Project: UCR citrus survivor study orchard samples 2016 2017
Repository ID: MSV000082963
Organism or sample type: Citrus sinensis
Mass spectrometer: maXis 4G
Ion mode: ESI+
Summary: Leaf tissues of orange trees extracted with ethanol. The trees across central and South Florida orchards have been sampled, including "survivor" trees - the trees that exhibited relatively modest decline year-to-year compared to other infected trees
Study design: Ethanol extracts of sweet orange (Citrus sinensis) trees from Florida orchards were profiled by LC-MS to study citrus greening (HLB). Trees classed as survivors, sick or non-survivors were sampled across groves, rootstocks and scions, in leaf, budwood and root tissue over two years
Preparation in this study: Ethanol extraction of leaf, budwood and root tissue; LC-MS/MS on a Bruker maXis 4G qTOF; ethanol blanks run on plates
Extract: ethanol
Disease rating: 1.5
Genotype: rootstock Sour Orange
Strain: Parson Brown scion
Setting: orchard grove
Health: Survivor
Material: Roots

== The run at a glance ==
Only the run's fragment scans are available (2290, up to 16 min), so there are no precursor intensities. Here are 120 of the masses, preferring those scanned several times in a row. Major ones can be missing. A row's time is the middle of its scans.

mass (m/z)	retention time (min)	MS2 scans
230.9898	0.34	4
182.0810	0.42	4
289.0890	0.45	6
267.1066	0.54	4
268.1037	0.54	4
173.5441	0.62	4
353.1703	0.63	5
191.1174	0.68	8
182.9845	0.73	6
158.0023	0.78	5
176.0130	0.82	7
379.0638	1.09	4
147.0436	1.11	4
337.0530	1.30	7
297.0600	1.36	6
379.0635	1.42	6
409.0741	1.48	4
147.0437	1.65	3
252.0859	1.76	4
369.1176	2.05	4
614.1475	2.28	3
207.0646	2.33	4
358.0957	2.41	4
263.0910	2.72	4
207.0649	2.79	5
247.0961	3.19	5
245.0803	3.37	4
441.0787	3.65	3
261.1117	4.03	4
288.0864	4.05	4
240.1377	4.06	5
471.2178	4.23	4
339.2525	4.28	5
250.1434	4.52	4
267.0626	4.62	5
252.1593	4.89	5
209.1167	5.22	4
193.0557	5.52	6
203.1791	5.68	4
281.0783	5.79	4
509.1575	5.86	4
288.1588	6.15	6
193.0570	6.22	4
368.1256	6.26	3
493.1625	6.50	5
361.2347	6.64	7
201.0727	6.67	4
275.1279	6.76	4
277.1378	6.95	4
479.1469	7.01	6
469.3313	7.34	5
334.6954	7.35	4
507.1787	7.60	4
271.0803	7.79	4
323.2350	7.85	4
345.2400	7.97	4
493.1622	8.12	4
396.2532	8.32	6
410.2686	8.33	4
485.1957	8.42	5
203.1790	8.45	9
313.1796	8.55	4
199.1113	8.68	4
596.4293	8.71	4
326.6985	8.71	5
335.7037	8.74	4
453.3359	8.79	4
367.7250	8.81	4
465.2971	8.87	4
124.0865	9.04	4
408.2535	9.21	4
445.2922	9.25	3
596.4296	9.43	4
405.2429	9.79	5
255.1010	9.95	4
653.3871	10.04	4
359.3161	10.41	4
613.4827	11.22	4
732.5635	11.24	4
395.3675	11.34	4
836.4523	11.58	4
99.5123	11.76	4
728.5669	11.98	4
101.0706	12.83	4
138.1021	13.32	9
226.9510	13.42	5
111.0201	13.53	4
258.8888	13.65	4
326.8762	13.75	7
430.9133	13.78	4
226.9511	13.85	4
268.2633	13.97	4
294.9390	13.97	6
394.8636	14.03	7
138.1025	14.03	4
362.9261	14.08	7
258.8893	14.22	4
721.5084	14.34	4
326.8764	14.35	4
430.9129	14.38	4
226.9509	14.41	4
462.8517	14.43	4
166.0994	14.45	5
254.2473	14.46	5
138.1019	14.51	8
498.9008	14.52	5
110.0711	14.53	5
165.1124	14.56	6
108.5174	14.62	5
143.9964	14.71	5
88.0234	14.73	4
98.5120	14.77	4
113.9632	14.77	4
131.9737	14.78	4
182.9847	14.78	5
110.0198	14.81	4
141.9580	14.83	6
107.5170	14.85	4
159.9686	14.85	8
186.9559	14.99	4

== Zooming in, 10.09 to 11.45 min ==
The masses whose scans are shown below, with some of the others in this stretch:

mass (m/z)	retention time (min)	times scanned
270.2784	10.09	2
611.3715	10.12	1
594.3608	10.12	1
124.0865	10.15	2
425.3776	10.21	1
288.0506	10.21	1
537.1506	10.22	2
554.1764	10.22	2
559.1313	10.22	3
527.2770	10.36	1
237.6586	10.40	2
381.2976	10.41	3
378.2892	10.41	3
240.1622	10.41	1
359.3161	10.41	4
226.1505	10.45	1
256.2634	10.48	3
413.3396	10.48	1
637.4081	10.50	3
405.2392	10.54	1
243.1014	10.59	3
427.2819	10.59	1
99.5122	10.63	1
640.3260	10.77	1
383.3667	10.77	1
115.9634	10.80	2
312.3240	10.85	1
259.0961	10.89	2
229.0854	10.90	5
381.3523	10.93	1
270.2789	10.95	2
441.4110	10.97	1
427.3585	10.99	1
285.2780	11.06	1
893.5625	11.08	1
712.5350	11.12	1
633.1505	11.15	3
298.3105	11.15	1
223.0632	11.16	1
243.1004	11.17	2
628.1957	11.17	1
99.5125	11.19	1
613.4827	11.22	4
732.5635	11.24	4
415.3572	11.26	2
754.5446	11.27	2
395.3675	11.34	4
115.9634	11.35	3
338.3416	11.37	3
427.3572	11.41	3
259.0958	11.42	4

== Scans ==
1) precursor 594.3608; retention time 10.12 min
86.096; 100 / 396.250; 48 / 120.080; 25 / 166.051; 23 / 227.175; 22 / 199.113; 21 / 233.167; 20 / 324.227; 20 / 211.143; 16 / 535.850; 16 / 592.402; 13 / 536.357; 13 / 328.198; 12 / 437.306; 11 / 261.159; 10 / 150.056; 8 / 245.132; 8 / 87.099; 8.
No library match. No formula scored well. Small ions: 86.096 C5H12N+. Commonly read as 86.096 (leucine or isoleucine immonium), though other structures fit.

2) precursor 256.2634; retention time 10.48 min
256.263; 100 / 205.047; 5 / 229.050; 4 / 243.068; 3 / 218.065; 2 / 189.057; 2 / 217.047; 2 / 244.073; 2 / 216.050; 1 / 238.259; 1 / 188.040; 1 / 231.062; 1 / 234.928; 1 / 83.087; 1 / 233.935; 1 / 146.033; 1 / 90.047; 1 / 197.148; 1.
Tentative composition C16H34NO+. A better scan would help confirm this.

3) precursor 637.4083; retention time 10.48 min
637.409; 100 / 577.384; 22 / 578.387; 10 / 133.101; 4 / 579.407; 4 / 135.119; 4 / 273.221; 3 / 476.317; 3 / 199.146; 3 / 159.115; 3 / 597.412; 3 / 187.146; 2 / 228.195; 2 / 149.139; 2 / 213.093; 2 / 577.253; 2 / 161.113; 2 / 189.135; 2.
Tentative composition C37H58NaO7+. A better scan would help confirm this.
Assigned peaks: m/z 133.101 C10H13+ | m/z 273.221 C19H29O+ | m/z 577.384 C35H54NaO5+ (C2H4O2 lost) | m/z 637.409 C37H58NaO7+ (precursor)

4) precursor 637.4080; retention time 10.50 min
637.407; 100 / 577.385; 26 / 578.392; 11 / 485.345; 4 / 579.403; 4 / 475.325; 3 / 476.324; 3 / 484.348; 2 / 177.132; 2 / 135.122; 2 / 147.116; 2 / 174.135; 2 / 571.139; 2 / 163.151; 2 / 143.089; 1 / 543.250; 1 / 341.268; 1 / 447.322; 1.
Tentative composition C37H58NaO7+. A better scan would help confirm this.
Assigned peaks: m/z 147.116 C11H15+ | m/z 341.268 C20H37O4+ | m/z 447.322 C29H44NaO2+ (C8H14O5 lost) | m/z 476.324 C30H45NaO3+• | m/z 577.385 C35H54NaO5+ (C2H4O2 lost) | m/z 637.407 C37H58NaO7+ (precursor)

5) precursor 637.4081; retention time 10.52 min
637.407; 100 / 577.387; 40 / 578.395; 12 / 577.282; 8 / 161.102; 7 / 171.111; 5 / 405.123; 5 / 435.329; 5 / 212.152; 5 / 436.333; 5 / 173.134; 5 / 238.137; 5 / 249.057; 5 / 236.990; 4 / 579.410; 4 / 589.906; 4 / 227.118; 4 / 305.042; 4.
Tentative composition C37H58NaO7+. A better scan would help confirm this.

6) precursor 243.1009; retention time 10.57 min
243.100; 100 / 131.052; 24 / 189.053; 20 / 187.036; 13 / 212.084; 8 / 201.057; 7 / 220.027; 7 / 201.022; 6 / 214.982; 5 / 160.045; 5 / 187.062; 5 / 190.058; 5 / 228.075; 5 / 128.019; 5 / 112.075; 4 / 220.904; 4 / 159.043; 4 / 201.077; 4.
Tentative composition C15H15O3+.

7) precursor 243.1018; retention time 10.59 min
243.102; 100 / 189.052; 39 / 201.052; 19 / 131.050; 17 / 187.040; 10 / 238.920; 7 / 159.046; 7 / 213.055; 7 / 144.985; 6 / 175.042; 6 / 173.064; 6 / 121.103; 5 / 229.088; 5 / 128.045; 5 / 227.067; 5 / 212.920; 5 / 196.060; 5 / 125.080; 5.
Ion formula C15H15O3+; adduct and structure open.

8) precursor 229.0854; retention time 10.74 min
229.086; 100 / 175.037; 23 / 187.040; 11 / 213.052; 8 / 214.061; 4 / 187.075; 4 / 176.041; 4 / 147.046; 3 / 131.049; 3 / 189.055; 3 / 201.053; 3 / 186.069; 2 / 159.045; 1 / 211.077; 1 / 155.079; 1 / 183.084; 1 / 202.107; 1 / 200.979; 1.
Ion formula C14H13O3+; adduct and structure open. A better scan would help confirm this.

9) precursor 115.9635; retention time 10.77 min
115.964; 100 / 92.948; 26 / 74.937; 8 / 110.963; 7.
Reads as nickel adduct ion (NiC2H4NO+).

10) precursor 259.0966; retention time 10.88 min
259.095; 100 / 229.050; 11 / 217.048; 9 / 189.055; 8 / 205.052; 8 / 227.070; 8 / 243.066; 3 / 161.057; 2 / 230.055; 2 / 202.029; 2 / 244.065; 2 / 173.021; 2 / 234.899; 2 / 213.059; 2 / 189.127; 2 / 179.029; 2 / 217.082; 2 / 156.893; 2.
Likely formula C15H14O4 ([M+H]+, ion C15H15O4+).

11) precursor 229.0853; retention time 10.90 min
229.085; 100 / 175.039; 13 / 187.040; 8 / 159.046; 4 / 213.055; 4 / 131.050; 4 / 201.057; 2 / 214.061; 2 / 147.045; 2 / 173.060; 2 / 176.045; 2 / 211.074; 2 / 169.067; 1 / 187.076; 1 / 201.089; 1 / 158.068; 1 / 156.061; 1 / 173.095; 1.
Likely formula C14H12O3 ([M+H]+, ion C14H13O3+). Class: Coumarins and derivatives. A better scan would help confirm this.
Possible structures for C14H12O3 [M+H]+ (probability): Seselin, CC1(C)C=Cc2c(ccc3ccc(=O)oc23)O1: 0.08 | angenomalin, C=C(C)C1Cc2c(ccc3ccc(=O)oc23)O1: 0.07 | not listed: 0.85
Assigned peaks: m/z 173.060 C11H9O2+ (C3H4O lost) | m/z 173.095 C12H13O+ (C2O2 lost) | m/z 175.039 C10H7O3+ (C4H6 lost) | m/z 187.040 C11H7O3+ (C3H6 lost) | m/z 187.076 C12H11O2+ (C2H2O lost) | m/z 213.055 C13H9O3+ (CH4 lost) | m/z 229.085 C14H13O3+ (precursor)

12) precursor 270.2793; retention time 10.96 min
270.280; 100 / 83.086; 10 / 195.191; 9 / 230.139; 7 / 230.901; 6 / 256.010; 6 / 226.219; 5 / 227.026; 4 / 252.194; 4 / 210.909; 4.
Tentative composition C17H36NO+.

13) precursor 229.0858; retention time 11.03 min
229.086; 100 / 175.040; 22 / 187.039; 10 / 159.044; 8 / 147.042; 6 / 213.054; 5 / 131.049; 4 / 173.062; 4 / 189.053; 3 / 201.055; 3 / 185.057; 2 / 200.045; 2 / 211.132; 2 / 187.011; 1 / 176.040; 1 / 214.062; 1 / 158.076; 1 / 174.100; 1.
Ion formula C14H13O3+; adduct and structure open. A better scan would help confirm this.

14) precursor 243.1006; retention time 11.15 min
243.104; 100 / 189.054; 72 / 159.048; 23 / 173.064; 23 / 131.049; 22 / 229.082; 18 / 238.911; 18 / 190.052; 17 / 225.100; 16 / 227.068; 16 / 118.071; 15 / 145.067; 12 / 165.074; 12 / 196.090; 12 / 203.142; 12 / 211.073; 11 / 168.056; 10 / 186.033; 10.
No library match. No formula scored well. Small ions: 168.056 C10H6N3+.

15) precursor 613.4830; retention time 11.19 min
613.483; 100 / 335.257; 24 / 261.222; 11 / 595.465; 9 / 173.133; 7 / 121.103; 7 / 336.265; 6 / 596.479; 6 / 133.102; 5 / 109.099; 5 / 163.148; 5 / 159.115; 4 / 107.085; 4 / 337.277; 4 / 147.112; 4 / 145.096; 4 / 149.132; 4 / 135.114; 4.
Likely formula C39H64O5 ([M+H]+, ion C39H65O5+). Class: Glycerolipids.
Assigned peaks: m/z 107.085 C8H11+ | m/z 149.132 C11H17+ | m/z 163.148 C12H19+ | m/z 173.133 C13H17+ | m/z 261.222 C18H29O+ | m/z 335.257 C21H35O3+ | m/z 336.265 C21H36O3+• | m/z 596.479 C39H64O4+• | m/z 613.483 C39H65O5+ (precursor)

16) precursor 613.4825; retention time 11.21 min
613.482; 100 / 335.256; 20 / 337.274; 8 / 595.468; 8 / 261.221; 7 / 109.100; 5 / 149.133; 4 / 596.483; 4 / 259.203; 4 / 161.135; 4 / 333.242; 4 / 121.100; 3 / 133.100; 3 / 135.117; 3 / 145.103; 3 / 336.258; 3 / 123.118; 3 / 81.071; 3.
Ion formula C39H65O5+; adduct and structure open.

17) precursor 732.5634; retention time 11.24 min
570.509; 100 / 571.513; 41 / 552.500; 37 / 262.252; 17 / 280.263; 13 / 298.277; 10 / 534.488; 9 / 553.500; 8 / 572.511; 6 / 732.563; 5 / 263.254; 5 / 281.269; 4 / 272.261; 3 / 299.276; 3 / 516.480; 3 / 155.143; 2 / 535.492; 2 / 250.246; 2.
A weak lead: HexCer 34:1;O4, C40H77NO10, [M+H]+. A better scan would help confirm this.
Assigned peaks: m/z 262.252 C18H32N+ | m/z 280.263 C18H34NO+ | m/z 534.488 C34H64NO3+ (C6H14O7 lost) | m/z 552.500 C34H66NO4+ (C6H12O6 lost) | m/z 570.509 C34H68NO5+ (C6H10O5 lost) | m/z 732.563 C40H78NO10+ (precursor)

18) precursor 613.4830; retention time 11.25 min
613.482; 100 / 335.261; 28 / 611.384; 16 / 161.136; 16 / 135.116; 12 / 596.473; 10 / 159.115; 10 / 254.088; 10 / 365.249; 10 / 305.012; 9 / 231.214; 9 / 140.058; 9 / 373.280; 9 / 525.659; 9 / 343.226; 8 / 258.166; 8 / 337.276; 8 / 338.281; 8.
Tentative composition C39H65O5+. A better scan would help confirm this.

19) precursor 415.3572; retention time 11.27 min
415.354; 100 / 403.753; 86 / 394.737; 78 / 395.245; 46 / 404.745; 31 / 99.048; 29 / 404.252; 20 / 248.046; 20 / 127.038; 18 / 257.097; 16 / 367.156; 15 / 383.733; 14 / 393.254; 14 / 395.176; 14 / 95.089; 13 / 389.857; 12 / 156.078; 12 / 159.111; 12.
Tentative composition C28H47O2+. A better scan would help confirm this. Much of the strong signal is not assigned to this ion.

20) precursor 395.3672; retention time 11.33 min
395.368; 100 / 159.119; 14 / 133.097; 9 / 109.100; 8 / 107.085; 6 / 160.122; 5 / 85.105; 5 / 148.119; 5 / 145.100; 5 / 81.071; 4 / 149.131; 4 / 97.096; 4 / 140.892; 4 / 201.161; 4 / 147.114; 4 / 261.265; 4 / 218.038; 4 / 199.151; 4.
Tentative composition C29H47+.

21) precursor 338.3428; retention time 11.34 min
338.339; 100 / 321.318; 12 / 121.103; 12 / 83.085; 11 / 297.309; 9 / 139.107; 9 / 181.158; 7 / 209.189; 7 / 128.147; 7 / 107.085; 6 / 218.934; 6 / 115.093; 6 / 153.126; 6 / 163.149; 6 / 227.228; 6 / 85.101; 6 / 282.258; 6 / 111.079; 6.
Ion formula C22H44NO+; adduct and structure open. A better scan would help confirm this.

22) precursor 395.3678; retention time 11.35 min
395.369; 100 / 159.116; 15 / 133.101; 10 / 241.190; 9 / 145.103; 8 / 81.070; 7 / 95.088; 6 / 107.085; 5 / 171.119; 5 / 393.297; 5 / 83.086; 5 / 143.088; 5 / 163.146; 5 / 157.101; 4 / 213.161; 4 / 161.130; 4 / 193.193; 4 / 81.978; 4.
Tentative composition C29H47+. A better scan would help confirm this.

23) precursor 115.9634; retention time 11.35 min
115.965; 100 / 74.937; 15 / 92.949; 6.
Reads as inorganic or metal-containing ion. A better scan would help confirm this.

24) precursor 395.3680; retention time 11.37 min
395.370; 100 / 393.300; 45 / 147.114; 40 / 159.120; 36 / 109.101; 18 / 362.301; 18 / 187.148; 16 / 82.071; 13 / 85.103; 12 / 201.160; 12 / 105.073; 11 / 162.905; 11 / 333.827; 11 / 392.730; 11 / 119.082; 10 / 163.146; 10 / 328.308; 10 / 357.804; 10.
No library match. No formula scored well. Small ions: 119.082 C4H11N2O2+, 109.101 C8H13+.

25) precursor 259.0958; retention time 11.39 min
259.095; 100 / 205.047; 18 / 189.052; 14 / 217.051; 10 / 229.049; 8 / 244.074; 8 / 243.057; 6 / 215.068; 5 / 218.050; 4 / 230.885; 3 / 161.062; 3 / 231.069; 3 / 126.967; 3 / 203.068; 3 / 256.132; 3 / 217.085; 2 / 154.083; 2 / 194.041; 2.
Likely formula C15H14O4 ([M+H]+, ion C15H15O4+).

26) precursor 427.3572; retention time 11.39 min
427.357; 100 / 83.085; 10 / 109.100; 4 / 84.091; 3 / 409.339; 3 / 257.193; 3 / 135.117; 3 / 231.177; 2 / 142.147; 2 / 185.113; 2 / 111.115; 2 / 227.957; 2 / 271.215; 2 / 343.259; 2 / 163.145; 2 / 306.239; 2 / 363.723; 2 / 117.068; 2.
Tentative composition C29H47O2+.

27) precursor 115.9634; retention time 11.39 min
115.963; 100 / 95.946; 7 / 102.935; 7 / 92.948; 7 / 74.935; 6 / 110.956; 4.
Reads as inorganic or metal-containing ion.

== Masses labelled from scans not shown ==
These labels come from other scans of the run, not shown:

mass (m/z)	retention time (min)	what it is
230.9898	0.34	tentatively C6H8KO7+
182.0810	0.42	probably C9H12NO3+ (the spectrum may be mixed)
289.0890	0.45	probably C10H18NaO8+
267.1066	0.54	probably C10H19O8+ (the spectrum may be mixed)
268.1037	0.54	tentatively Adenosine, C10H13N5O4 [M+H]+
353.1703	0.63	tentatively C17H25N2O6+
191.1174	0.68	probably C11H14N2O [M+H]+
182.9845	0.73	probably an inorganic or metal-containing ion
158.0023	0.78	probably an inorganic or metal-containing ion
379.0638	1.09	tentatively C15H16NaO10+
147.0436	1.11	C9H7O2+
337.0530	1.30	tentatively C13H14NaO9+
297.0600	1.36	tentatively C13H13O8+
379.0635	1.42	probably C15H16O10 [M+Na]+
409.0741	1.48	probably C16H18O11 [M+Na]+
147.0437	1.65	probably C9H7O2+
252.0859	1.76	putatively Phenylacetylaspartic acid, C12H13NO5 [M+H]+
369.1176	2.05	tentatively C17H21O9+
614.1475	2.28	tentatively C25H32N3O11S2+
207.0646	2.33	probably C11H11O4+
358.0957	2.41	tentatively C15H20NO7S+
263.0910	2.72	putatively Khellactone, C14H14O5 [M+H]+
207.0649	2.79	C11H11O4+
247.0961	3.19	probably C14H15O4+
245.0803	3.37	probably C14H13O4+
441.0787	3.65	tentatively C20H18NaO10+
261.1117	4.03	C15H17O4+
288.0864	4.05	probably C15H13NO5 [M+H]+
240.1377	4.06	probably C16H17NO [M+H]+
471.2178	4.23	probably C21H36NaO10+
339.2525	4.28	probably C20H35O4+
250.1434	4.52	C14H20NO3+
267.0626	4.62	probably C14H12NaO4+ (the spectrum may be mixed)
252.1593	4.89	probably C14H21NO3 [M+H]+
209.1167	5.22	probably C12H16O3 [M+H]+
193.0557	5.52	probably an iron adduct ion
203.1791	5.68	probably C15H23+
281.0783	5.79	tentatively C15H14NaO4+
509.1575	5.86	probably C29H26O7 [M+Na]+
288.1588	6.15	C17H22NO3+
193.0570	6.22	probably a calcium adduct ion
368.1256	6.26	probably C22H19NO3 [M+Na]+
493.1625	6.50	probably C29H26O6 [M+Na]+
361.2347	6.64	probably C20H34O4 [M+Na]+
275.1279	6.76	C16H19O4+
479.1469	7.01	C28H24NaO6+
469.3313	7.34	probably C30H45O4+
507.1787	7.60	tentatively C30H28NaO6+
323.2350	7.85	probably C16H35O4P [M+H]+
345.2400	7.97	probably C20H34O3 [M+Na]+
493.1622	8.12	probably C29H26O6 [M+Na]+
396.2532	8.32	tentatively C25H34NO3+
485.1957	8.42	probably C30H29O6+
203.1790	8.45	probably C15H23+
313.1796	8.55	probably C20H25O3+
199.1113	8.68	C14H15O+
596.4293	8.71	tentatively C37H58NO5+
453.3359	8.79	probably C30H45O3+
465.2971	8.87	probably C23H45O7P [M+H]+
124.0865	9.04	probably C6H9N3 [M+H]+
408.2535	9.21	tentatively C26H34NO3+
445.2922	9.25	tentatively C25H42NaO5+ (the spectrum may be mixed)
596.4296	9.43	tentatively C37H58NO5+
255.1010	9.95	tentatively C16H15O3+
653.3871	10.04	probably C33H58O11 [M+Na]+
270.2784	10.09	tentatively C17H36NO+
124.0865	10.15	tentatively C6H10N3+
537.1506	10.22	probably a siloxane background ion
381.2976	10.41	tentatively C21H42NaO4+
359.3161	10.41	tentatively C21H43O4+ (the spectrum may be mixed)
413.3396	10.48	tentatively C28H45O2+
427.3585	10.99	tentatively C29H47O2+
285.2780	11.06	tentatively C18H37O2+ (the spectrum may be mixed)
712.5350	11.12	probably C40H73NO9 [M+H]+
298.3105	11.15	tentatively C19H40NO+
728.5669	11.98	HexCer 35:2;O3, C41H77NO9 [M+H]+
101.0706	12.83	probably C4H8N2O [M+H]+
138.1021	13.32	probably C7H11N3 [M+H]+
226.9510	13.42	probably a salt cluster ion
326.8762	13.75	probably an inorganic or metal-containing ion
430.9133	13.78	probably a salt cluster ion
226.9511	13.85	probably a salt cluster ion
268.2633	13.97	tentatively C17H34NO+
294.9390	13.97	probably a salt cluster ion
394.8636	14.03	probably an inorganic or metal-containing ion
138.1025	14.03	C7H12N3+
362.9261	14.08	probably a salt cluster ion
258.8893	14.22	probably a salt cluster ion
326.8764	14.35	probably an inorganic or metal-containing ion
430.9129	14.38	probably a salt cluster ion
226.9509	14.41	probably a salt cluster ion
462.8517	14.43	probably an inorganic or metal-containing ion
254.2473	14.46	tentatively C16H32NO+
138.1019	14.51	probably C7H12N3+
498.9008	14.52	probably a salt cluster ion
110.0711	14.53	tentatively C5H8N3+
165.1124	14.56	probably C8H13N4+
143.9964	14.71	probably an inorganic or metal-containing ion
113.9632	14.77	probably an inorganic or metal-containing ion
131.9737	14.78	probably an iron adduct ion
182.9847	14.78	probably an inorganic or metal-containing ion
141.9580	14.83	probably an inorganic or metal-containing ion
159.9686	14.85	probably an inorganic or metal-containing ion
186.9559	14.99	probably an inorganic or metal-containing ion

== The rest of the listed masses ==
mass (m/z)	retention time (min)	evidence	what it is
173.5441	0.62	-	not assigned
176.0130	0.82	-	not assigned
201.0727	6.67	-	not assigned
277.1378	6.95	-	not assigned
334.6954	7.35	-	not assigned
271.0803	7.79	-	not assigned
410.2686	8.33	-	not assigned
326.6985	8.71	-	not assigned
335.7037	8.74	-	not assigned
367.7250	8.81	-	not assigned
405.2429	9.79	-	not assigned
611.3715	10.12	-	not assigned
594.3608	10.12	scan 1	not assigned
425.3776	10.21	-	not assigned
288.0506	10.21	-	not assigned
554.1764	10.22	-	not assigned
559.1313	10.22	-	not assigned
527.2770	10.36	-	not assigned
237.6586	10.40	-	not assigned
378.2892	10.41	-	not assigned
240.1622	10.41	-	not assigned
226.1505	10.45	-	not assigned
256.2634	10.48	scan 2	tentatively C16H34NO+
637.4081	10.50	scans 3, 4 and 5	tentatively C37H58NaO7+
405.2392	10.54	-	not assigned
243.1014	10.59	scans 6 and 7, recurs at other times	tentatively C15H15O3+ (perhaps background, or a peak's tail)
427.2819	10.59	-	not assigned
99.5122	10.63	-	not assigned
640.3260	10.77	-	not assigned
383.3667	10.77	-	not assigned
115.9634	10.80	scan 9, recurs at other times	probably a nickel adduct ion (perhaps background, or a peak's tail)
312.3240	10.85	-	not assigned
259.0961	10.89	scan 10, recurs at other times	probably C15H14O4 [M+H]+ (perhaps background, or a peak's tail)
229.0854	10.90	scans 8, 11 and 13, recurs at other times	probably C14H12O3 [M+H]+ (perhaps background, or a peak's tail)
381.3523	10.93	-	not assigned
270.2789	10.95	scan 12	tentatively C17H36NO+
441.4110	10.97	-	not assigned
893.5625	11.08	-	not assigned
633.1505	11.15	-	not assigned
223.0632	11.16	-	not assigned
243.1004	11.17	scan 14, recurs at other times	not assigned (perhaps background, or a peak's tail)
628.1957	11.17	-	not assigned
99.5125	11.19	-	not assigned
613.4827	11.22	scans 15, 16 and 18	probably C39H64O5 [M+H]+
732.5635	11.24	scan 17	tentatively HexCer 34:1;O4, C40H77NO10 [M+H]+
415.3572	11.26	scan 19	tentatively C28H47O2+ (the spectrum may be mixed)
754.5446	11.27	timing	probably [M+Na]+ of the molecule that gives 732.5635 (tentatively HexCer 34:1;O4)
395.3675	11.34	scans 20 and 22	tentatively C29H47+
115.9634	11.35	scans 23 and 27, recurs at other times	probably an inorganic or metal-containing ion (perhaps background, or a peak's tail)
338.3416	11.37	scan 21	probably C22H44NO+
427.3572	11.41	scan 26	tentatively C29H47O2+
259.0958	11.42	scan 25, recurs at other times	probably C15H14O4 [M+H]+ (perhaps background, or a peak's tail)
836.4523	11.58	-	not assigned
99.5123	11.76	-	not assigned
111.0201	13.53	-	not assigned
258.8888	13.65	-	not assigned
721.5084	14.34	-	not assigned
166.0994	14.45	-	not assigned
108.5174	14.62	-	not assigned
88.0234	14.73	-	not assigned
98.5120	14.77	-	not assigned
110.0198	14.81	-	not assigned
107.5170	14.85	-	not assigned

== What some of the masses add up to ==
- At 11.24 min, 2 masses probably come from one molecule, tentatively HexCer 34:1;O4 (C40H77NO10): 732.5635 [M+H]+ and 754.5446 [M+Na]+.